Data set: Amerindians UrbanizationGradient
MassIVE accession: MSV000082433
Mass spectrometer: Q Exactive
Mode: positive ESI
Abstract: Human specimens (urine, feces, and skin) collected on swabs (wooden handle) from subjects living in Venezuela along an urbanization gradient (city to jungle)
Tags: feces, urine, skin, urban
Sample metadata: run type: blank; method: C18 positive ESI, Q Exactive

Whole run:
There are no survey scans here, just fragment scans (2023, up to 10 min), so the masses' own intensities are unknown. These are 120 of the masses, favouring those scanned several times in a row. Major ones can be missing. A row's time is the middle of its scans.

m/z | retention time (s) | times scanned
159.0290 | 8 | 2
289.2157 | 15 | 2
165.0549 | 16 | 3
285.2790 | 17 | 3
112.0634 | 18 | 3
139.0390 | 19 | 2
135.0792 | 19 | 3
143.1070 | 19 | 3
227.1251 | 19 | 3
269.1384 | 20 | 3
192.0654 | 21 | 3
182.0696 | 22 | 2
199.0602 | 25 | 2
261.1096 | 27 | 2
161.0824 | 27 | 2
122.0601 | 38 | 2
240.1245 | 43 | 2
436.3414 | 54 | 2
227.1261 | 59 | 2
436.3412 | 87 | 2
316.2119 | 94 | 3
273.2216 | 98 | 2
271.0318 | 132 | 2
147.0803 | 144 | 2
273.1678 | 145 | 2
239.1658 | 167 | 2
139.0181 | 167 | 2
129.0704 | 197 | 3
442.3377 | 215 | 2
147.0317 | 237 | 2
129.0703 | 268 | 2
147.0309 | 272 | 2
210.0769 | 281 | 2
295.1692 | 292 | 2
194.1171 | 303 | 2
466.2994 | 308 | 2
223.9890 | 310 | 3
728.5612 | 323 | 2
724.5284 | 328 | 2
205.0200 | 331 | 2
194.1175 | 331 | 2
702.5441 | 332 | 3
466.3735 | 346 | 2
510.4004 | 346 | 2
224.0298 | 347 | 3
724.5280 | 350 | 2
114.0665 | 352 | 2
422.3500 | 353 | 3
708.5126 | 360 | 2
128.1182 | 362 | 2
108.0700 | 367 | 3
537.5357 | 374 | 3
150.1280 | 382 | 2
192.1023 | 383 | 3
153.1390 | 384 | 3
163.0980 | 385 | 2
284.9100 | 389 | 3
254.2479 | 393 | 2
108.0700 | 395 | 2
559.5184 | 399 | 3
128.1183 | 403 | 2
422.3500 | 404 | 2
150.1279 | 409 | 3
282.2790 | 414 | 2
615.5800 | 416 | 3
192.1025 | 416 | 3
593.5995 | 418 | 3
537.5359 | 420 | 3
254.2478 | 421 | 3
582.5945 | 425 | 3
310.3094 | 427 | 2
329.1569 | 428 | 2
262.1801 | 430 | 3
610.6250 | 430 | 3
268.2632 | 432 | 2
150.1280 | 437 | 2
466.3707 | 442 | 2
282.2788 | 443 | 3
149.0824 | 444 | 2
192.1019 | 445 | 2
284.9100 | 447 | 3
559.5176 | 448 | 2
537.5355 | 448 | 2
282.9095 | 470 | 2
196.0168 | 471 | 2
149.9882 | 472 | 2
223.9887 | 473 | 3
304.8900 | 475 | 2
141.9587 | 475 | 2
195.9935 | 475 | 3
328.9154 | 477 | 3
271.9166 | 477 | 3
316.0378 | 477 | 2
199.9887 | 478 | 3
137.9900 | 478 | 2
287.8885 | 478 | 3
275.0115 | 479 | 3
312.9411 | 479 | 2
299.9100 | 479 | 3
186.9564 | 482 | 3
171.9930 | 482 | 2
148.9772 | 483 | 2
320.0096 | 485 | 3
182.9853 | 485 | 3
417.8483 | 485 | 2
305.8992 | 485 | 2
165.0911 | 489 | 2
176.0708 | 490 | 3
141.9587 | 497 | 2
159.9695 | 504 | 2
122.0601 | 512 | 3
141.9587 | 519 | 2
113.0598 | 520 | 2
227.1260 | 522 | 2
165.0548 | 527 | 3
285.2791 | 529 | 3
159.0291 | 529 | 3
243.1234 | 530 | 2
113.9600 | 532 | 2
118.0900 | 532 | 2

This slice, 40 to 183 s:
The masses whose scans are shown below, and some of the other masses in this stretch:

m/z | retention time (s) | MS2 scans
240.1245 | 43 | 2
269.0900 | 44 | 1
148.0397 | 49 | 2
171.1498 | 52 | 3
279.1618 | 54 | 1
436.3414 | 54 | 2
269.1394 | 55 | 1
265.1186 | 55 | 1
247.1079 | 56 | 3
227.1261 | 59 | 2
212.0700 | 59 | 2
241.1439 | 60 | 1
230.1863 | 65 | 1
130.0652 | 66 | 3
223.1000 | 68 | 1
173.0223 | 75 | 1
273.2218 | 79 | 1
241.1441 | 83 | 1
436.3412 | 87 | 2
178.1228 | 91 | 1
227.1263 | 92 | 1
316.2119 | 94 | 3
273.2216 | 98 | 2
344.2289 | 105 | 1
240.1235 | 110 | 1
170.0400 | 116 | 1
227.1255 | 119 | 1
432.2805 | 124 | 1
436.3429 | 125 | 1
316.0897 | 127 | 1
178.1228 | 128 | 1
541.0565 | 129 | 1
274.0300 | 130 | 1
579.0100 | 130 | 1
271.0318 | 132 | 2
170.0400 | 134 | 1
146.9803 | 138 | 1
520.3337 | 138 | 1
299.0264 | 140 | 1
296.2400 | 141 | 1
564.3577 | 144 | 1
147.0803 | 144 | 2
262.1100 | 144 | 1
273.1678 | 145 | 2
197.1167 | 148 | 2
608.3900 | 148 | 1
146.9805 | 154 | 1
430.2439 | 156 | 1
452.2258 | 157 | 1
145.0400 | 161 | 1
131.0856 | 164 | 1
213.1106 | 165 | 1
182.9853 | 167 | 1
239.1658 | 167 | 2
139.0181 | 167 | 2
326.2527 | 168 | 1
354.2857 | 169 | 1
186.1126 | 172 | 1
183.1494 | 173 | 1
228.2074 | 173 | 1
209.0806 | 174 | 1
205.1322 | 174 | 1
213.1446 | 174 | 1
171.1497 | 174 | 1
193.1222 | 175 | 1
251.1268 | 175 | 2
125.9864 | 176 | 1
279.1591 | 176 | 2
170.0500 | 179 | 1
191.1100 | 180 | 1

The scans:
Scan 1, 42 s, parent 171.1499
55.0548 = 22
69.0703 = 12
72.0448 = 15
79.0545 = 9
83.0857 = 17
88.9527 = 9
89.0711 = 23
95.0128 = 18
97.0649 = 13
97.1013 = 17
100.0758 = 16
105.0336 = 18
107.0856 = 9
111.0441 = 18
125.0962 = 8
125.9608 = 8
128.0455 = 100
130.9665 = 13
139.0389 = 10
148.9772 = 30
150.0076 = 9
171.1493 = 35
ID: Tentative composition C9H19N2O+. Some main peaks are unassigned, so the spectrum may be mixed.

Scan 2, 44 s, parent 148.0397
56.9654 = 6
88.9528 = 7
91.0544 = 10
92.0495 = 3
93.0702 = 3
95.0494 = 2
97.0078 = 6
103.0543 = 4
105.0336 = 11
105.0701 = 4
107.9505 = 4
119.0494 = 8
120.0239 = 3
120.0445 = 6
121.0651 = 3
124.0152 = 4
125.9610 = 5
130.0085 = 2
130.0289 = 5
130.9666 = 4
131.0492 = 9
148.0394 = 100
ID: Ion C8H6NO2+, likely [M+H]+ of C8H5NO2; structure open.

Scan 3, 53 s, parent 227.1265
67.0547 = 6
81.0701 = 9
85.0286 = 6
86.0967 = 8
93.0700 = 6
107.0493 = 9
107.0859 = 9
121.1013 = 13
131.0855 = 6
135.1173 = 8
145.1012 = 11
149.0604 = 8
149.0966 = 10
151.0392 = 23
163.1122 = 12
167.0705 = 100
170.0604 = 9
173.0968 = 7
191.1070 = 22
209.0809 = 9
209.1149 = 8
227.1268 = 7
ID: The ion is C12H19O4+.
Peak assignments: m/z 227.1268 precursor; m/z 191.1070 C12H15O2+ (2 H2O lost); m/z 173.0968 C12H13O+ (3 H2O lost); m/z 167.0705 C9H11O3+ (C3H8O lost); m/z 163.1122 C11H15O+ (CH2O2 + H2O lost); m/z 149.0966 C10H13O+ (C2H6O3 lost); m/z 149.0604 C9H9O2+; m/z 145.1012 C11H13+; m/z 135.1173 C10H15+ (C2H4O4 lost); m/z 131.0855 C10H11+; m/z 121.1013 C9H13+; m/z 107.0859 C8H11+; m/z 107.0493 C7H7O+; m/z 93.0700 C7H9+; m/z 85.0286 C4H5O2+; m/z 81.0701 C6H9+; m/z 67.0547 C5H7+

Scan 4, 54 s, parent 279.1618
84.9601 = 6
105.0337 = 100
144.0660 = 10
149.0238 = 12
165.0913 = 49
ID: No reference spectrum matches. Formula candidates: C13H27O4S+, score 0.21.

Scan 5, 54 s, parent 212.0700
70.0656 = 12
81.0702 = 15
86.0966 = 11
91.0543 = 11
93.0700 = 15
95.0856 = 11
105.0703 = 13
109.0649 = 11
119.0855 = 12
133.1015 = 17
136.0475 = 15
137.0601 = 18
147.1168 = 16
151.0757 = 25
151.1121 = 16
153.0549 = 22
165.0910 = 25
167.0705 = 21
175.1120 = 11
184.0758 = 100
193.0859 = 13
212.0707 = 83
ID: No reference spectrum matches. Formula candidates: C13H10NO2+, score 0.27. Precursor loses CO to 184.0758. Low-mass fragments fit 153.0549 C8H9O3+, 133.1015 C10H13+, 119.0855 C9H11+, 109.0649 C7H9O+, 105.0703 C8H9+, 93.0700 C7H9+, 91.0543 C7H7+, 86.0966 C5H12N+, 81.0702 C6H9+, 70.0656 C4H8N+.

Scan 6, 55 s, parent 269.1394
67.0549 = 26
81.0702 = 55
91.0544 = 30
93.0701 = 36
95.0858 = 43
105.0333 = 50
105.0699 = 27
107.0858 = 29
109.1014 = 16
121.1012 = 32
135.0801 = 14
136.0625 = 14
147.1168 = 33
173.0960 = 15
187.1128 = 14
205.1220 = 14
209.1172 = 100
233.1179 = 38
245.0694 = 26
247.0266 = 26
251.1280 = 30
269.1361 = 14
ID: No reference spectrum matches. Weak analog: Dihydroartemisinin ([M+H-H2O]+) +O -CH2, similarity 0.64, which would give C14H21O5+. Formula candidates: C14H21O5+, score 0.76. Under C14H21O5+: assigned product ions: 251.1280 C14H19O4+, 233.1179 C14H17O3+, 209.1172 C12H17O3+, 205.1220 C13H17O2+, 187.1128 C13H15O+, 173.0960 C12H13O+, 147.1168 C11H15+, 135.0801 C9H11O+, 121.1012 C9H13+, 109.1014 C8H13+, 107.0858 C8H11+, 105.0699 C8H9+, 105.0333 C7H5O+, 95.0858 C7H11+, 93.0701 C7H9+, 91.0544 C7H7+, 81.0702 C6H9+, 67.0549 C5H7+. Precursor loses H2O to 251.1280, 2 H2O to 233.1179, C2H4O2 to 209.1172, C6H10O5 to 107.0858.

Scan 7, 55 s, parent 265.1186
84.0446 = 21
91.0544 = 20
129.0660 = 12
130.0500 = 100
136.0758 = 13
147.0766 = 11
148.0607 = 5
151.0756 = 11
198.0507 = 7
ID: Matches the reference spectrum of Phenylacetylglutamine. Formula C13H16N2O4, ion [M+H]+, structure NC(=O)CCC(NC(=O)Cc1ccccc1)C(=O)O. Compound class: Organic acids and derivatives > Carboxylic acids and derivatives.
Peak assignments: m/z 147.0766 C5H11N2O3+ (*NC(CCC(N)=O)C(=O)O); m/z 136.0758 C8H10NO+ (*NC(=O)Cc1ccccc1); m/z 130.0500 C5H8NO3+ (*C(CCC(N)=O)C(=O)O); m/z 129.0660 C5H9N2O2+; m/z 91.0544 C7H7+ benzyl/tropylium; m/z 84.0446 C4H6NO+

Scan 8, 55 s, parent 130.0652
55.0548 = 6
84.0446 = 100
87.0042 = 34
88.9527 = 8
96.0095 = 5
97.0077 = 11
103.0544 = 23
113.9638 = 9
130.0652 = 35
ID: The ion is C9H8N+. This ion alone may not settle the call. Some main peaks are unassigned, so the spectrum may be mixed.

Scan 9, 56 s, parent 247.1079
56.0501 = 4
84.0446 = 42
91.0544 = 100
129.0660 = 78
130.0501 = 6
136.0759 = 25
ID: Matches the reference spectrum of Antineoplaston A10. Formula C13H14N2O3, ion [M+H]+, structure O=C1CCC(NC(=O)Cc2ccccc2)C(=O)N1. Compound class: Organic acids and derivatives / Carboxylic acids and derivatives.
Peak assignments: m/z 136.0759 C8H10NO+ (*NC(=O)Cc1ccccc1); m/z 129.0660 C5H9N2O2+ (*NC1CCC(=O)NC1=O); m/z 91.0544 C7H7+ benzyl/tropylium; m/z 84.0446 C4H6NO+; m/z 56.0501 C3H6N+

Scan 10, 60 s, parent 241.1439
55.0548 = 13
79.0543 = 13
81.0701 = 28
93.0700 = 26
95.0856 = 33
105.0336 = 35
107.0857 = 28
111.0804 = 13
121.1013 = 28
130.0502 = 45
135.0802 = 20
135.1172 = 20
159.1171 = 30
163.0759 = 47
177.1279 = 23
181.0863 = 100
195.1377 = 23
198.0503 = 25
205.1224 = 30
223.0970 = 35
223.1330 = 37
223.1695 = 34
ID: Ion C13H21O4+, likely [M+H]+ of C13H20O4; structure open.
Peak assignments: m/z 223.1330 C13H19O3+ (H2O lost); m/z 205.1224 C13H17O2+ (2 H2O lost); m/z 195.1377 C12H19O2+ (CH2O2 lost); m/z 181.0863 C10H13O3+ (C3H8O lost); m/z 177.1279 C12H17O+ (CH2O2 + H2O lost); m/z 163.0759 C10H11O2+; m/z 159.1171 C12H15+; m/z 135.1172 C10H15+; m/z 135.0802 C9H11O+; m/z 121.1013 C9H13+; m/z 111.0804 C7H11O+; m/z 107.0857 C8H11+; m/z 105.0336 C7H5O+; m/z 95.0856 C7H11+; m/z 93.0700 C7H9+; m/z 81.0701 C6H9+; m/z 79.0543 C6H7+; m/z 55.0548 C4H7+

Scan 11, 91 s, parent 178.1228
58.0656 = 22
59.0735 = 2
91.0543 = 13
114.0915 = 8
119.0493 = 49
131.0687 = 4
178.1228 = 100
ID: The ion is C11H16NO+.
Peak assignments: m/z 178.1228 precursor; m/z 119.0493 C8H7O+ (C3H9N lost); m/z 114.0915 C6H12NO+ (C5H4 lost); m/z 91.0543 C7H7+ (C4H9NO lost); m/z 58.0656 C3H8N+
Chance of each structure for C11H16NO [M]+: (3-formylphenyl)methyl-trimethylazanium, C[N+](C)(C)Cc1cccc(C=O)c1, p=30%; (2-formylphenyl)methyl-trimethylazanium, C[N+](C)(C)Cc1ccccc1C=O, p=27%; trimethyl(phenacyl)azanium, C[N+](C)(C)CC(=O)c1ccccc1, p=16%; (4-formylphenyl)methyl-trimethylazanium, C[N+](C)(C)Cc1ccc(C=O)cc1, p=4%; none of these, p=23%

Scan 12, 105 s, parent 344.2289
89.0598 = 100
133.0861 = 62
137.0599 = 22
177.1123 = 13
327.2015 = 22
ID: heptaethylene glycol, OCCOCCOCCOCCOCCOCCOCCO; C14H30O8, [M+NH4]+. No standard was run. Class: Organooxygen compounds.
Peak assignments: m/z 327.2015 C14H31O8+ (NH3 lost); m/z 177.1123 C8H17O4+ (*CCOCCOCCOCCO); m/z 137.0599 C8H9O2+; m/z 133.0861 C6H13O3+ (*CCOCCOCCO); m/z 89.0598 C4H9O2+ (*CCOCCO)
Chance of each structure for C14H30O8 [M+NH4]+: heptaethylene glycol, OCCOCCOCCOCCOCCOCCOCCO, p=94%; none of these, p=6%

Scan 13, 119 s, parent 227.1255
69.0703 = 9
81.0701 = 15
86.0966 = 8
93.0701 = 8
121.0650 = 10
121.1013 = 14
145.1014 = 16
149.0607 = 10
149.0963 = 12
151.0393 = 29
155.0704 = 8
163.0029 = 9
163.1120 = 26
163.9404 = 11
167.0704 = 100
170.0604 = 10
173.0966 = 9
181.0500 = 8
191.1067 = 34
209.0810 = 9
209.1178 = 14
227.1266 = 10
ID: The ion is C12H19O4+.
Peak assignments: m/z 227.1266 precursor; m/z 209.1178 C12H17O3+ (H2O lost); m/z 191.1067 C12H15O2+ (2 H2O lost); m/z 173.0966 C12H13O+ (3 H2O lost); m/z 167.0704 C9H11O3+ (C3H8O lost); m/z 163.1120 C11H15O+ (CH2O2 + H2O lost); m/z 155.0704 C8H11O3+ (C4H8O lost); m/z 149.0963 C10H13O+ (C2H6O3 lost); m/z 149.0607 C9H9O2+; m/z 145.1014 C11H13+; m/z 121.1013 C9H13+; m/z 121.0650 C8H9O+; m/z 93.0701 C7H9+; m/z 81.0701 C6H9+; m/z 69.0703 C5H9+

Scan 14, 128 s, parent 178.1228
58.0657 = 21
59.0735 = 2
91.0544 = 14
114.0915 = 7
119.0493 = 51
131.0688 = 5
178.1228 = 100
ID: The ion is C11H16NO+.
Peak assignments: m/z 178.1228 precursor; m/z 119.0493 C8H7O+ (C3H9N lost); m/z 114.0915 C6H12NO+ (C5H4 lost); m/z 91.0544 C7H7+ (C4H9NO lost); m/z 58.0657 C3H8N+
Chance of each structure for C11H16NO [M]+: (3-formylphenyl)methyl-trimethylazanium, C[N+](C)(C)Cc1cccc(C=O)c1, p=30%; (2-formylphenyl)methyl-trimethylazanium, C[N+](C)(C)Cc1ccccc1C=O, p=27%; trimethyl(phenacyl)azanium, C[N+](C)(C)CC(=O)c1ccccc1, p=16%; (4-formylphenyl)methyl-trimethylazanium, C[N+](C)(C)Cc1ccc(C=O)cc1, p=4%; none of these, p=23%

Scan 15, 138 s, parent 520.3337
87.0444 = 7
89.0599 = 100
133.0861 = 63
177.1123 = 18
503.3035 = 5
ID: Putatively undecaethylene glycol (C22H46O12, [M+NH4]+): OCCOCCOCCOCCOCCOCCOCCOCCOCCOCCOCCO.
Peak assignments: m/z 177.1123 C8H17O4+ (*CCOCCOCCOCCO); m/z 133.0861 C6H13O3+ (*CCOCCOCCO); m/z 89.0599 C4H9O2+ (*CCOCCO); m/z 87.0444 C4H7O2+

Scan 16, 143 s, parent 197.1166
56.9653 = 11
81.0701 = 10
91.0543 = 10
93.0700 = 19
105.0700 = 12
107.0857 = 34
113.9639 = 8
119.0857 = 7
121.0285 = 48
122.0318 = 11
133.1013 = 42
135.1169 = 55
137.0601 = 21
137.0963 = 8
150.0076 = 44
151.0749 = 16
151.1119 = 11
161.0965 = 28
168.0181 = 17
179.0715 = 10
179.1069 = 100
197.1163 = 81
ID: Formula C11H16O3, ion [M+H]+. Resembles Loliolide (CC1(C)CC(O)CC2(C)OC(=O)C=C12) but not peak for peak; possibly an isomer. Compound class: Organoheterocyclic compounds / Benzofurans.
Peak assignments: m/z 197.1163 precursor; m/z 179.1069 C11H15O2+ (H2O lost); m/z 161.0965 C11H13O+ (2 H2O lost); m/z 151.1119 C10H15O+ (CH2O2 lost); m/z 151.0749 C9H11O2+ (C2H6O lost); m/z 137.0963 C9H13O+ (C2H4O2 lost); m/z 137.0601 C8H9O2+ (C3H8O lost); m/z 135.1169 C10H15+ (CH2O3 lost); m/z 133.1013 C10H13+ (CH2O2 + H2O lost); m/z 119.0857 C9H11+ (C2H6O3 lost); m/z 107.0857 C8H11+ (C3H6O3 lost); m/z 105.0700 C8H9+ (C3H8O3 lost); m/z 93.0700 C7H9+; m/z 91.0543 C7H7+; m/z 81.0701 C6H9+

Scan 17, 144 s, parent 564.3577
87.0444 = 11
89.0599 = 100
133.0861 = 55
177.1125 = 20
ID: [M+NH4]+ of dodecaethylene glycol (C24H50O13); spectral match. OCCOCCOCCOCCOCCOCCOCCOCCOCCOCCOCCOCCO.
Peak assignments: m/z 177.1125 C8H17O4+ (*CCOCCOCCOCCO); m/z 133.0861 C6H13O3+ (*CCOCCOCCO); m/z 89.0599 C4H9O2+ (*CCOCCO); m/z 87.0444 C4H7O2+

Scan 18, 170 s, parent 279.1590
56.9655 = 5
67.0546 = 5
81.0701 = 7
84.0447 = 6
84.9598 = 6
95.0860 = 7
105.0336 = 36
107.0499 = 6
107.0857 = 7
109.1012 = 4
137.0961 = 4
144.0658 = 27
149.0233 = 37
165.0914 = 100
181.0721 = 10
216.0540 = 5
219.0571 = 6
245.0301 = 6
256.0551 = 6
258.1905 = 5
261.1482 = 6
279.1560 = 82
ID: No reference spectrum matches. Formula candidates: C16H23O4+, score 0.77. The first would be C16H22O4 as [M+H]+. Under C16H23O4+: fragment formulas: 261.1482 C16H21O3+, 165.0914 C10H13O2+, 149.0233 C8H5O3+, 137.0961 C9H13O+, 109.1012 C8H13+, 107.0857 C8H11+, 107.0499 C7H7O+, 105.0336 C7H5O+, 95.0860 C7H11+, 81.0701 C6H9+, 67.0546 C5H7+.

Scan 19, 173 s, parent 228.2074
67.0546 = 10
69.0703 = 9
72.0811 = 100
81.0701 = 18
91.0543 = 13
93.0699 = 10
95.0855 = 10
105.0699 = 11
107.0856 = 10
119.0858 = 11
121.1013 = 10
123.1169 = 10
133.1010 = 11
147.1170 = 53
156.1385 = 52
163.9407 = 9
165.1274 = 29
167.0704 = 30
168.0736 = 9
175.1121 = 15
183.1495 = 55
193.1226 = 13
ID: Tentative composition C12H26N3O+. A better scan would help confirm this.
Peak assignments: m/z 183.1495 C10H19N2O+ (C2H7N lost); m/z 156.1385 C9H18NO+ (C3H8N2 lost); m/z 123.1169 C9H15+; m/z 121.1013 C9H13+; m/z 119.0858 C9H11+; m/z 107.0856 C8H11+; m/z 105.0699 C8H9+; m/z 95.0855 C7H11+; m/z 93.0699 C7H9+; m/z 91.0543 C7H7+; m/z 81.0701 C6H9+; m/z 72.0811 C4H10N+; m/z 69.0703 C5H9+; m/z 67.0546 C5H7+

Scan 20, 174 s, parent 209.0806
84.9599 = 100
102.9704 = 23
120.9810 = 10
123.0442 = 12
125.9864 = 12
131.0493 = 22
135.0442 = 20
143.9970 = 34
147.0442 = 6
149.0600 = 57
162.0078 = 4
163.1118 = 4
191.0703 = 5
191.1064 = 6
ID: The ion is C11H13O4+. A better scan would help confirm this. Some main peaks are unassigned, so the spectrum may be mixed.

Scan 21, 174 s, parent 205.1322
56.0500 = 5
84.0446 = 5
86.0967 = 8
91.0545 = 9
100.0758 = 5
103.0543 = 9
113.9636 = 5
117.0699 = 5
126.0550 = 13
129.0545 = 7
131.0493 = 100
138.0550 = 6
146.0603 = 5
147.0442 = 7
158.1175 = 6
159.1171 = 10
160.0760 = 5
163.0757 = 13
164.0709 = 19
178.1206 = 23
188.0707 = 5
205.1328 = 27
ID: Tentative composition C10H18N2NaO+. This ion alone may not settle the call. Some main peaks are unassigned, so the spectrum may be mixed.

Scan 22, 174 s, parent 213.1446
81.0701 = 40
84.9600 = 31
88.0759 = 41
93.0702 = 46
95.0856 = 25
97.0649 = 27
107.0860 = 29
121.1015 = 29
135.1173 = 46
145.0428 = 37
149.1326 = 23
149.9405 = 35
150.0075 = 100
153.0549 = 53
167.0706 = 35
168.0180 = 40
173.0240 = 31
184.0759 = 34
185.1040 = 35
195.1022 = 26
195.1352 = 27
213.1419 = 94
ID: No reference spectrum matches. No confident formula. Precursor loses H2O to 195.1352.

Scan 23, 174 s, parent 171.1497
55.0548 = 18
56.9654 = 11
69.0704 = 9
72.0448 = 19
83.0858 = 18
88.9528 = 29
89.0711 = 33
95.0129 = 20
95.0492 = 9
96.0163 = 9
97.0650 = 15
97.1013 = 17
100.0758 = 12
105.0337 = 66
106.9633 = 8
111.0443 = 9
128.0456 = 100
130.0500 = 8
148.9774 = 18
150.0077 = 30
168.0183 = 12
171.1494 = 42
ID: Tentative composition C9H19N2O+. A better scan would help confirm this. Some main peaks are unassigned, so the spectrum may be mixed.

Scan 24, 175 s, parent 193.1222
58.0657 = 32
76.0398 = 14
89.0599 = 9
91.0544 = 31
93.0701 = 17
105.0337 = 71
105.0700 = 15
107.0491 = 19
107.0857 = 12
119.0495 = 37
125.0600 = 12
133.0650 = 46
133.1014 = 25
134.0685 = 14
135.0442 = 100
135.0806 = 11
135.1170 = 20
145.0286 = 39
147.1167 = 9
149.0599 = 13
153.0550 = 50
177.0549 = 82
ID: Ion C12H17O2+, likely [M+H]+ of C12H16O2; structure open.
Peak assignments: m/z 149.0599 C9H9O2+ (C3H8 lost); m/z 147.1167 C11H15+ (CH2O2 lost); m/z 135.1170 C10H15+ (C2H2O2 lost); m/z 135.0806 C9H11O+ (C3H6O lost); m/z 135.0442 C8H7O2+ (C4H10 lost); m/z 133.1014 C10H13+ (C2H4O2 lost); m/z 133.0650 C9H9O+ (C3H8O lost); m/z 125.0600 C7H9O2+ (C5H8 lost); m/z 119.0495 C8H7O+ (C4H10O lost); m/z 107.0857 C8H11+ (C4H6O2 lost); m/z 107.0491 C7H7O+ (C5H10O lost); m/z 105.0700 C8H9+ (C4H8O2 lost); m/z 105.0337 C7H5O+ (C5H12O lost); m/z 93.0701 C7H9+; m/z 91.0544 C7H7+

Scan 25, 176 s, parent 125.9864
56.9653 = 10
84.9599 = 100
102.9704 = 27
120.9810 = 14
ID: Likely calcium adduct ion: CaC3H4NO2+.

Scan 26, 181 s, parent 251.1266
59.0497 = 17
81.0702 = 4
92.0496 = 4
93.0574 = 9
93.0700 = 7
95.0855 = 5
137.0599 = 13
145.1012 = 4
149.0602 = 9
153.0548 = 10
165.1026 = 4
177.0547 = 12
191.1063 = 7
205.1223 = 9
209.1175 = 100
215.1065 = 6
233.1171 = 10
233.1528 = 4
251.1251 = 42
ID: Likely magnesium adduct ion: MgC14H17N3+.

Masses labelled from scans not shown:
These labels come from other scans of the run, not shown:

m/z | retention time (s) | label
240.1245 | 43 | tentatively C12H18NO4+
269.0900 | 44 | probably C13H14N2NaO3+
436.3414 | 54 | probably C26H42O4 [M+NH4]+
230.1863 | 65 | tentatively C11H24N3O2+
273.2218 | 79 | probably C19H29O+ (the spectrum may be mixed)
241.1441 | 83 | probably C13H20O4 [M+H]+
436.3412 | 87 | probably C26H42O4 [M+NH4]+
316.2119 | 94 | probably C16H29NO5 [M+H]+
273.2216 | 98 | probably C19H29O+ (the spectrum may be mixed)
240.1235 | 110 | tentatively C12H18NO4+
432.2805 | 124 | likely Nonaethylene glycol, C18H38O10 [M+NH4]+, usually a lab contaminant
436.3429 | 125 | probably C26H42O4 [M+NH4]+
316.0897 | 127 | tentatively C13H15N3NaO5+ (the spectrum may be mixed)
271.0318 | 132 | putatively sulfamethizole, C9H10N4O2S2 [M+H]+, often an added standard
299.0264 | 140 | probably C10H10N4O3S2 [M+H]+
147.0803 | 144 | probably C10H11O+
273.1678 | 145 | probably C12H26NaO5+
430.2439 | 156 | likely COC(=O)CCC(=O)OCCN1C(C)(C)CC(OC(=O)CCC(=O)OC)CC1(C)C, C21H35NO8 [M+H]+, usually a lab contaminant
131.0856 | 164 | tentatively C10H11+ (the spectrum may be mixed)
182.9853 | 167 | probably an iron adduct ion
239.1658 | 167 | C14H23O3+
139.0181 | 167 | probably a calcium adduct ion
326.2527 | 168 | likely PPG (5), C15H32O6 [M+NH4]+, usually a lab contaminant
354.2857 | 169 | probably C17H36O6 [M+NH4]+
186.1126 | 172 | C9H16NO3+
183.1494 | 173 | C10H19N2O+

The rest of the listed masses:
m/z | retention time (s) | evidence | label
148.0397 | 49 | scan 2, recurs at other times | probably C8H5NO2 [M+H]+ (perhaps background, or a peak's tail)
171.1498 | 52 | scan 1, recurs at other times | tentatively C9H19N2O+ (the spectrum may be mixed) (perhaps background, or a peak's tail)
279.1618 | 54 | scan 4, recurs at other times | unlabelled (perhaps background, or a peak's tail)
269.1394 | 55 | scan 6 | unlabelled
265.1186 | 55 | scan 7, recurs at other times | putatively Phenylacetylglutamine, C13H16N2O4 [M+H]+ (perhaps background, or a peak's tail)
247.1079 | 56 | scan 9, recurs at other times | putatively Antineoplaston A10, C13H14N2O3 [M+H]+ (perhaps background, or a peak's tail)
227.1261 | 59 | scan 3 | C12H19O4+
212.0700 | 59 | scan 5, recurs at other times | unlabelled (perhaps background, or a peak's tail)
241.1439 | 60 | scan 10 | probably C13H20O4 [M+H]+
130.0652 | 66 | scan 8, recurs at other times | probably C9H8N+ (the spectrum may be mixed) (perhaps background, or a peak's tail)
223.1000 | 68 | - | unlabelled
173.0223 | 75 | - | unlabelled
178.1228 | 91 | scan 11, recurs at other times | C11H16NO+ (perhaps background, or a peak's tail)
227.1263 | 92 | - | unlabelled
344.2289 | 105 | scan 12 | heptaethylene glycol, C14H30O8 [M+NH4]+, usually a lab contaminant
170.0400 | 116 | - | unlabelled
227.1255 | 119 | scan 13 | C12H19O4+
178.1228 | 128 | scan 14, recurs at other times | C11H16NO+ (perhaps background, or a peak's tail)
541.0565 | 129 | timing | probably [2M+H]+ of the molecule that gives 271.0318 (putatively sulfamethizole), often an added standard
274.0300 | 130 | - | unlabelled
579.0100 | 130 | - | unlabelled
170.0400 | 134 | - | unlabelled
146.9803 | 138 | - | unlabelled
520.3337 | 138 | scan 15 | putatively undecaethylene glycol, C22H46O12 [M+NH4]+, usually a lab contaminant
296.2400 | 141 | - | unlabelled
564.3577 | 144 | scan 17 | putatively dodecaethylene glycol, C24H50O13 [M+NH4]+, usually a lab contaminant
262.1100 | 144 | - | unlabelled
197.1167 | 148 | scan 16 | tentatively Loliolide or an isomer, C11H16O3 [M+H]+
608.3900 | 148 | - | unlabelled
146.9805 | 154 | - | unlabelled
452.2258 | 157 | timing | probably [M+Na]+ of the molecule that gives 430.2439 (C21H35NO8), usually a lab contaminant
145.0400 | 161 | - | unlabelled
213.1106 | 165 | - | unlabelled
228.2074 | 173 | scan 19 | tentatively C12H26N3O+
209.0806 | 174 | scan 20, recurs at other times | probably C11H13O4+ (the spectrum may be mixed) (perhaps background, or a peak's tail)
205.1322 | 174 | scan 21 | tentatively C10H18N2NaO+ (the spectrum may be mixed)
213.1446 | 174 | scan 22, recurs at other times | unlabelled (perhaps background, or a peak's tail)
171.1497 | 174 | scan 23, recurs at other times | tentatively C9H19N2O+ (the spectrum may be mixed) (perhaps background, or a peak's tail)
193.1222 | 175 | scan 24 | probably C12H16O2 [M+H]+
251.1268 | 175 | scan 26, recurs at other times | probably a magnesium adduct ion (perhaps background, or a peak's tail)
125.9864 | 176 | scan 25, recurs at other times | probably a calcium adduct ion (perhaps background, or a peak's tail)
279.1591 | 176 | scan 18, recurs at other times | unlabelled (perhaps background, or a peak's tail)
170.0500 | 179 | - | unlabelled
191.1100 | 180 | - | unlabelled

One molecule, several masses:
- At 132 s, 2 masses probably come from one molecule, putatively sulfamethizole (C9H10N4O2S2), often an added standard: 271.0318 [M+H]+ and 541.0565 [2M+H]+.
- At 156 s, 2 masses probably come from one molecule, likely COC(=O)CCC(=O)OCCN1C(C)(C)CC(OC(=O)CCC(=O)OC)CC1(C)C (C21H35NO8), usually a lab contaminant: 430.2439 [M+H]+ and 452.2258 [M+Na]+.